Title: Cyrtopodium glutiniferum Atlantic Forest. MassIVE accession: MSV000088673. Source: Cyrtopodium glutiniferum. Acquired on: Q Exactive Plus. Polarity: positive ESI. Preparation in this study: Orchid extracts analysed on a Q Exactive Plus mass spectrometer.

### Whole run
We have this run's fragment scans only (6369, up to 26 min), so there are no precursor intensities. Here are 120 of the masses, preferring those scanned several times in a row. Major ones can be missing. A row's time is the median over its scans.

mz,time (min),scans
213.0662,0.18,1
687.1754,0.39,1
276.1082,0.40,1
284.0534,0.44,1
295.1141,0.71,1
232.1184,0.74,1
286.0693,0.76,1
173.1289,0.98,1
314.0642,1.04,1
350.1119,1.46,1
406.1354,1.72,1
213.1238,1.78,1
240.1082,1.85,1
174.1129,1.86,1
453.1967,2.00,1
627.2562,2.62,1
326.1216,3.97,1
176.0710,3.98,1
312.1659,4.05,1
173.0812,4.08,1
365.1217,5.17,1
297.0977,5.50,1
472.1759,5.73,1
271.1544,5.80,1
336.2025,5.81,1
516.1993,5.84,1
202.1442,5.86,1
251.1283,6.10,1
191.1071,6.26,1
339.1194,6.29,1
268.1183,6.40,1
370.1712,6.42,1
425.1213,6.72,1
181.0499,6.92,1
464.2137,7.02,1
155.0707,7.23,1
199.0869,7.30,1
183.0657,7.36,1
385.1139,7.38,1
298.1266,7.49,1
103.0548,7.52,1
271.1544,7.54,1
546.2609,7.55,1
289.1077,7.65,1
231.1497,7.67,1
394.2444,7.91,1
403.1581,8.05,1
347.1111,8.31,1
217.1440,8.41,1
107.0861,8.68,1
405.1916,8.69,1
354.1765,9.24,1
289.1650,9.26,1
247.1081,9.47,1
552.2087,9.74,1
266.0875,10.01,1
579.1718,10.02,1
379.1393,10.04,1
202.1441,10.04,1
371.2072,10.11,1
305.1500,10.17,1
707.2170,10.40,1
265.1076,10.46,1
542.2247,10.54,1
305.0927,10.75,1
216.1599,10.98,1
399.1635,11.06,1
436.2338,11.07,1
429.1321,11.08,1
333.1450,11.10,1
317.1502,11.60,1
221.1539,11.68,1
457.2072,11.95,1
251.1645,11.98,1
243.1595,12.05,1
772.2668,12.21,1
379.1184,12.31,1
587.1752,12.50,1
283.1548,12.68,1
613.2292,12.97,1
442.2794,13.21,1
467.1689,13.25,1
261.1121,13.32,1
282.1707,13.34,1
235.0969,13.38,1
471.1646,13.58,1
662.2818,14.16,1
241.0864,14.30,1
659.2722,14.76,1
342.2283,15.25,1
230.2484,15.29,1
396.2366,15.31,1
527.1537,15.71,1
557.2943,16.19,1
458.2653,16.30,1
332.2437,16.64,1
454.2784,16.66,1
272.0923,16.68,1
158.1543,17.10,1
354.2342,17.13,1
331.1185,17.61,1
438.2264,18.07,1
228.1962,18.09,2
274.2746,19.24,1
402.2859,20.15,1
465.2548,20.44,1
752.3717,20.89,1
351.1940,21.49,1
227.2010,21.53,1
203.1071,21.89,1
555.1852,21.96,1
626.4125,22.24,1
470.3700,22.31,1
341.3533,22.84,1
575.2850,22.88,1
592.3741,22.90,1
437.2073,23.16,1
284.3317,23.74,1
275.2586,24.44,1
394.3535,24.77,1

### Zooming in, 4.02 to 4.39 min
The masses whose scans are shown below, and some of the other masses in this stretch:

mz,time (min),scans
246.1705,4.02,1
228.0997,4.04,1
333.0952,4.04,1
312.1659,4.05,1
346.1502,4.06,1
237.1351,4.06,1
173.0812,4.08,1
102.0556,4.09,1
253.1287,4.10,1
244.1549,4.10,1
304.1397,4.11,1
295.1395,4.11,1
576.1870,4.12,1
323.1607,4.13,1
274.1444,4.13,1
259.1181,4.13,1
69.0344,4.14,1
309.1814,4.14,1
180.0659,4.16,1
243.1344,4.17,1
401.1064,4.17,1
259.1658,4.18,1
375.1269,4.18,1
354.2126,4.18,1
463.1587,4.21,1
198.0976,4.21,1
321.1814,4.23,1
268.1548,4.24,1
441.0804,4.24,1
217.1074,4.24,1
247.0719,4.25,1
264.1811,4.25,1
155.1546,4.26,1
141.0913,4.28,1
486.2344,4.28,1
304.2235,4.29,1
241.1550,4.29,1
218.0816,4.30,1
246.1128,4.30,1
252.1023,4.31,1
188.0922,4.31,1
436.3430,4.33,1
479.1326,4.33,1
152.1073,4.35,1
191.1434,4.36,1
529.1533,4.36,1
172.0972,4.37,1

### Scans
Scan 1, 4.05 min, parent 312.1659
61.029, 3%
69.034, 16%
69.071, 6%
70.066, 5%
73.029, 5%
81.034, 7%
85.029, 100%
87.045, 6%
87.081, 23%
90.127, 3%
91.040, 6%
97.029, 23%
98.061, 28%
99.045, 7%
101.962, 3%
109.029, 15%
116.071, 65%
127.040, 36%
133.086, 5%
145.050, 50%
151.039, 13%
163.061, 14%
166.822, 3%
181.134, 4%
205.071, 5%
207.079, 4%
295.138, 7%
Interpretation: Assigned ions: 145.050 C6H9O4+, 85.029 C4H5O2+. Ion formula C12H26NO8+; adduct and structure open.

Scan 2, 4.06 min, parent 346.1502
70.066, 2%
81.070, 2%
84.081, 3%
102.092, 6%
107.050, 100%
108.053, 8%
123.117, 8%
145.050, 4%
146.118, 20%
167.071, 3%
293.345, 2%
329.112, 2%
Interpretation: Assigned product ions: 123.117 C9H15+, 107.050 C7H7O+. Ion C15H24NO8+, likely [M+NH4]+ of C15H20O8; structure open.

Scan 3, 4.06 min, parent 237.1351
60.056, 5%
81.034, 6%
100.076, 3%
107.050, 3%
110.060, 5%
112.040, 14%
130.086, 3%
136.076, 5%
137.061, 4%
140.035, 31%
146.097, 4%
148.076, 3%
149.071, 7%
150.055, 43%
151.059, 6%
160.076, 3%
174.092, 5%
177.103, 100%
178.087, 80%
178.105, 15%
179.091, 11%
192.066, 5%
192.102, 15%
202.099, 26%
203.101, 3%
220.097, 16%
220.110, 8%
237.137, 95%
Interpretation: Neutral losses: H2O + NH3 to 202.099. Peaks explained: 202.099 C11H12N3O+, 178.087 C10H12NO2+, 177.103 C10H13N2O+, 150.055 C8H8NO2+, 149.071 C8H9N2O+, 112.040 C5H6NO2+. Ion C11H17N4O2+, likely [M+H]+ of C11H16N4O2; structure open.

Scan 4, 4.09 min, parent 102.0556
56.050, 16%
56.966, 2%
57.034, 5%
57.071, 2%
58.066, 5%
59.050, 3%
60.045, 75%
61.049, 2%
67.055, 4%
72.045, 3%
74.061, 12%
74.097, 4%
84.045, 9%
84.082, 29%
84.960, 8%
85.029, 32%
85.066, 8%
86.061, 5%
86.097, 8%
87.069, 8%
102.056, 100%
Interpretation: Fragments: 85.029 C4H5O2+, 74.061 C3H8NO+, 60.045 C2H6NO+, 56.050 C3H6N+. Ion formula C4H8NO2+; adduct and structure open.

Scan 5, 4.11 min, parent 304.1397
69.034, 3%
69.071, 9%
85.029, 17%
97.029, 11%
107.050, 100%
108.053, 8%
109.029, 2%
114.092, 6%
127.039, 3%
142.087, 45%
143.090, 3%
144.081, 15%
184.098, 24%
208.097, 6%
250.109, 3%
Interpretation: Fragments: 184.098 C9H14NO3+, 142.087 C7H12NO2+, 107.050 C7H7O+. Ion formula C13H22NO7+; adduct and structure open.

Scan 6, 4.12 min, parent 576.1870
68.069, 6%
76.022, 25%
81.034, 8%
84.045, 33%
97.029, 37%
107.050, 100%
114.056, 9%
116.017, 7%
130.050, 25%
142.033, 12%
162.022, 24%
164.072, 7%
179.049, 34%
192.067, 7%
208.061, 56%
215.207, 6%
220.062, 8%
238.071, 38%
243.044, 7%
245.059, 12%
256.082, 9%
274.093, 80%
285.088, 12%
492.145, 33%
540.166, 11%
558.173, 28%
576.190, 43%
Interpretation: Fragment formulas: 238.071 C11H12NO5+, 208.061 C10H10NO4+, 107.050 C7H7O+. Ion C23H34N3O12S+, likely [M+H]+ of C23H33N3O12S; structure open. Likely class: Carboxylic acids and derivatives.

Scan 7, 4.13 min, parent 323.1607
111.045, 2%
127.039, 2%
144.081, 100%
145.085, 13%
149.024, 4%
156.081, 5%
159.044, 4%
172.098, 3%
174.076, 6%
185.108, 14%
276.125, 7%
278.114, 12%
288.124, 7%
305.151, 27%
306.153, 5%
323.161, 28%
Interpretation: Assigned ions: 305.151 C16H21N2O4+, 288.124 C16H18NO4+, 185.108 C12H13N2+, 144.081 C10H10N+. Ion C16H23N2O5+, likely [M+H]+ of C16H22N2O5; structure open.
Ranked candidates for C16H22N2O5 [M+H]+: OCC1OC(O)C(NCCc2c[nH]c3ccccc23)C(O)C1O (in silico) 0.07; NCCc1cn(C2OC(CO)C(O)C(O)C2O)c2ccccc12 0.06; OCC1OC(NCCc2c[nH]c3ccccc23)C(O)C(O)C1O (in silico) 0.03; other 0.84

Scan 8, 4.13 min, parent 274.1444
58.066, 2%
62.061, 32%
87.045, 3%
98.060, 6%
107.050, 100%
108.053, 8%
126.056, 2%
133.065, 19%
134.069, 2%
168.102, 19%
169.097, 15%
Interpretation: Ion C16H20NO3+, likely [M+H]+ of C16H19NO3; structure open.
Ranked candidates for C16H19NO3 [M+H]+: OCCN(Cc1ccccc1O)Cc1ccccc1O 0.32; other 0.68

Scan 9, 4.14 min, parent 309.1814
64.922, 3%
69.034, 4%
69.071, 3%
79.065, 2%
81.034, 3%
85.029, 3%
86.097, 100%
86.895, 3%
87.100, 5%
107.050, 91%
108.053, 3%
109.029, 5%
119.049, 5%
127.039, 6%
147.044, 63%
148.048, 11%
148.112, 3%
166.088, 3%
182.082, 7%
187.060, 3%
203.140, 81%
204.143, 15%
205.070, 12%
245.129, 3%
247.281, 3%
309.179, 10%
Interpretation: Assigned product ions: 203.140 C9H19N2O3+, 107.050 C7H7O+, 86.097 C5H12N+. Ion C16H25N2O4+, likely [M+H]+ of C16H24N2O4; structure open. Likely class: Carboxylic acids and derivatives.

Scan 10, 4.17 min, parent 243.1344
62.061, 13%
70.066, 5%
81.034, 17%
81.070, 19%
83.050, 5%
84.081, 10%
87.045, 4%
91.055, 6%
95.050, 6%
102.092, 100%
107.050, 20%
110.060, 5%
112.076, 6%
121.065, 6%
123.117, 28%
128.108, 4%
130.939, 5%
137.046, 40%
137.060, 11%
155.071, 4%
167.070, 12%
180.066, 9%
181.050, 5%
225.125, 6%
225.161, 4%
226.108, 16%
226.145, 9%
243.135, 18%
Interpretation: Fragment formulas: 123.117 C9H15+, 102.092 C5H12NO+. Ion formula C11H19N2O4+; adduct and structure open.

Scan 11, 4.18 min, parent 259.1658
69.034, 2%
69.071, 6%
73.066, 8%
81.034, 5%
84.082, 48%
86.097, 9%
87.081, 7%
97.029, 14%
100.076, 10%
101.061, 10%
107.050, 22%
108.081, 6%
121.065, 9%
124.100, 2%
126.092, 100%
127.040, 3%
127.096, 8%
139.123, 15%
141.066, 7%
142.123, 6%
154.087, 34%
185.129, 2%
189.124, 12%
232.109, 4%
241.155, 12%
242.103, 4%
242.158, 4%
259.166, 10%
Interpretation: Fragment formulas: 154.087 C8H12NO2+, 139.123 C8H15N2+, 126.092 C7H12NO+, 107.050 C7H7O+, 97.029 C5H5O2+, 84.082 C5H10N+. Ion C12H23N2O4+, likely [M+H]+ of C12H22N2O4; structure open.

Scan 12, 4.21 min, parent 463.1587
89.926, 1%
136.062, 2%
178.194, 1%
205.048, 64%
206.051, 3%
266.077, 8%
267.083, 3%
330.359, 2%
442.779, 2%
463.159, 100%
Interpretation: Ion C21H28NaO10+, likely [M+Na]+ of C21H28O10; structure open.
Ranked candidates for C21H28O10 [M+Na]+: COc1cc(C(O)C(CO)Oc2c(OC)cc(C(O)C(O)CO)cc2OC)ccc1O 0.56; other 0.44

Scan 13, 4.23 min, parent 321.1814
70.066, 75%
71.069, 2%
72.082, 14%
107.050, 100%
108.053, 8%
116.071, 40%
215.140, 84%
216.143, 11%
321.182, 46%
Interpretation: Assigned product ions: 215.140 C10H19N2O3+, 116.071 C5H10NO2+, 107.050 C7H7O+, 70.066 C4H8N+. Ion C17H25N2O4+, likely [M+H]+ of C17H24N2O4; structure open. Likely class: Carboxylic acids and derivatives.
Ranked candidates for C17H24N2O4 [M+H]+: CC(C)C(NCc1ccccc1O)C(=O)N1CCCC1C(=O)O (in silico) 0.13; other 0.87

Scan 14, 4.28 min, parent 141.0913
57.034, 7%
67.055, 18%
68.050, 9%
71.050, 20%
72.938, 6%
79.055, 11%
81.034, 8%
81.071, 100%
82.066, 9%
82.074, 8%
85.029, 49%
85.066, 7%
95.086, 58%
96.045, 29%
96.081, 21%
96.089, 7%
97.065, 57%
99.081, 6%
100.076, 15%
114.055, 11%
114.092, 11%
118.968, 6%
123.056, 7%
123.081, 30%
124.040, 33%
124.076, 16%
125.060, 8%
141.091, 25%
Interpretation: Assigned ions: 97.065 C6H9O+, 95.086 C7H11+, 85.029 C4H5O2+, 81.071 C6H9+. Ion formula C8H13O2+; adduct and structure open.
Ranked candidates for C8H12O2 [M+H]+: Vinylcyclohexene dioxide, C1CC2OC2CC1C1CO1 0.10; 2,2,4,4-Tetramethylcyclobutanedione, CC1(C)C(=O)C(C)(C)C1=O 0.03; other 0.87

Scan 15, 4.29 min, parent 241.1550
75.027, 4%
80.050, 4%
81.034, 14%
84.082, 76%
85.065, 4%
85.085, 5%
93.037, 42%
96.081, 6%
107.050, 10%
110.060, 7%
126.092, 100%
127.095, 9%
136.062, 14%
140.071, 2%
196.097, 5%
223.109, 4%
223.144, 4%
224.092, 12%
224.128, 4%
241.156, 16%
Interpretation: Ion formula C12H21N2O3+; adduct and structure open.

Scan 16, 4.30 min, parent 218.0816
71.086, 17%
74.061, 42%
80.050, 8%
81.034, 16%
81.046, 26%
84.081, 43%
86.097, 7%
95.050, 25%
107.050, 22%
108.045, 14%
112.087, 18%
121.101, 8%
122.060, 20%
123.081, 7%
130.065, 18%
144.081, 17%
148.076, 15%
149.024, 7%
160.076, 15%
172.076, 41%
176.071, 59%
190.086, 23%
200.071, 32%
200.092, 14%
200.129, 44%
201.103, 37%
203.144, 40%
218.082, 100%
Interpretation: Assigned product ions: 200.071 C12H10NO2+, 176.071 C10H10NO2+, 172.076 C11H10NO+, 95.050 C6H7O+. Ion formula C12H12NO3+; adduct and structure open.

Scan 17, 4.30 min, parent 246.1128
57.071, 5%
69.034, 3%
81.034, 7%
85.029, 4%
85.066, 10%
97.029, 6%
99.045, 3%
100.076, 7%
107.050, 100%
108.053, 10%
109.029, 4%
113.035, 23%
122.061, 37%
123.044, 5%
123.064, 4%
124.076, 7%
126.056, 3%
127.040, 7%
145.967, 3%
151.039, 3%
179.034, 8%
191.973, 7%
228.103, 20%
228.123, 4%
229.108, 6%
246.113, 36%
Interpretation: Assigned ions: 228.103 C14H14NO2+, 122.061 C7H8NO+, 107.050 C7H7O+. Ion formula C14H16NO3+; adduct and structure open.

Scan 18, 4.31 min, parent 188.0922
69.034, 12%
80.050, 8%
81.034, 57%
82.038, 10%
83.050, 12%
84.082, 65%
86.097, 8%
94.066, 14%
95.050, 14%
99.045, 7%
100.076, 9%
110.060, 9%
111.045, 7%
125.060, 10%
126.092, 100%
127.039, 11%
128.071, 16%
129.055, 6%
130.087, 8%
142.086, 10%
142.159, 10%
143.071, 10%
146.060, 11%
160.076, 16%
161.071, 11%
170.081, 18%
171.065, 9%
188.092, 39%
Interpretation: Assigned ions: 126.092 C7H12NO+, 84.082 C5H10N+. Ion formula C8H14NO4+; adduct and structure open.

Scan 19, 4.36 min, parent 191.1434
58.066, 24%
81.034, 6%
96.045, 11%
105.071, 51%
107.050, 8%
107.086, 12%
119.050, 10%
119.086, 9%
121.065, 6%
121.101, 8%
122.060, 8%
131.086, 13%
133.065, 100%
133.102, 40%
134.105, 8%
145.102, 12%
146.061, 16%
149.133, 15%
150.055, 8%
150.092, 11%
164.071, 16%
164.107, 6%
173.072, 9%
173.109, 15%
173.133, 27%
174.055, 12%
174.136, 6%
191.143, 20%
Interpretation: Ion formula C13H19O+; adduct and structure open.

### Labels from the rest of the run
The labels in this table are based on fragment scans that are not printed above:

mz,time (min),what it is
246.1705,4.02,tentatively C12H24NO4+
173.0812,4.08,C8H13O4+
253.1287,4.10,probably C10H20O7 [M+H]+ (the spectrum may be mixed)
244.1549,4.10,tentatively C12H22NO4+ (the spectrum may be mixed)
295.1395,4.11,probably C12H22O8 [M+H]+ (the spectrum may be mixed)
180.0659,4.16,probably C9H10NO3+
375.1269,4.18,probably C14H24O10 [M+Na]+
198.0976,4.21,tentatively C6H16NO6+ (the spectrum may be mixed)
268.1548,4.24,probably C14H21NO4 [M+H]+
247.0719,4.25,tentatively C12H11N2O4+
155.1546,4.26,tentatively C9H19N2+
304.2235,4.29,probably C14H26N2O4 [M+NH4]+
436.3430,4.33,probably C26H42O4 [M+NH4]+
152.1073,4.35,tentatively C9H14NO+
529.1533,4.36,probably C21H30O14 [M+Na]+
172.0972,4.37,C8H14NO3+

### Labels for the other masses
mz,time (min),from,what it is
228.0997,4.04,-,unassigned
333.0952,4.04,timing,probably [M+K]+ of the molecule that gives 295.1395 (C12H22O8)
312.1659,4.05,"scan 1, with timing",probably [M+NH4]+ of the molecule that gives 295.1395 (C12H22O8)
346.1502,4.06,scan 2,probably C15H20O8 [M+NH4]+
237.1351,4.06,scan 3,probably C11H16N4O2 [M+H]+
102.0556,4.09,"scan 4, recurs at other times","C4H8NO2+ (perhaps background, or a peak's tail)"
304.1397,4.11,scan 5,C13H22NO7+
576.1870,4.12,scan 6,probably C23H33N3O12S [M+H]+
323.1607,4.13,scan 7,probably C16H22N2O5 [M+H]+
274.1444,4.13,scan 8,probably C16H19NO3 [M+H]+
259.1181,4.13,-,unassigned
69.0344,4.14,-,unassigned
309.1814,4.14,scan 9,probably C16H24N2O4 [M+H]+
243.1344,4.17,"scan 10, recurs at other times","C11H19N2O4+ (perhaps background, or a peak's tail)"
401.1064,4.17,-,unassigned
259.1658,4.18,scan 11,probably C12H22N2O4 [M+H]+
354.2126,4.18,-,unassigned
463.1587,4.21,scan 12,probably C21H28O10 [M+Na]+
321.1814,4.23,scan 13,probably C17H24N2O4 [M+H]+
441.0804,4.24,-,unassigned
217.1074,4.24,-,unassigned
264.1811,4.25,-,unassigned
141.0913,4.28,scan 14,C8H13O2+
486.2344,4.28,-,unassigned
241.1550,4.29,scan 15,C12H21N2O3+
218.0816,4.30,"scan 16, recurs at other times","C12H12NO3+ (perhaps background, or a peak's tail)"
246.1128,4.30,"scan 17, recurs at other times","C14H16NO3+ (perhaps background, or a peak's tail)"
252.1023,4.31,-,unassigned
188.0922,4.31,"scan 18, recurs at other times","C8H14NO4+ (perhaps background, or a peak's tail)"
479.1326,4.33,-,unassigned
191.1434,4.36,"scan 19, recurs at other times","C13H19O+ (perhaps background, or a peak's tail)"

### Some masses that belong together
- At 4.11 min, 3 masses probably come from one molecule, C12H22O8: 295.1395 [M+H]+, 312.1659 [M+NH4]+ and 333.0952 [M+K]+.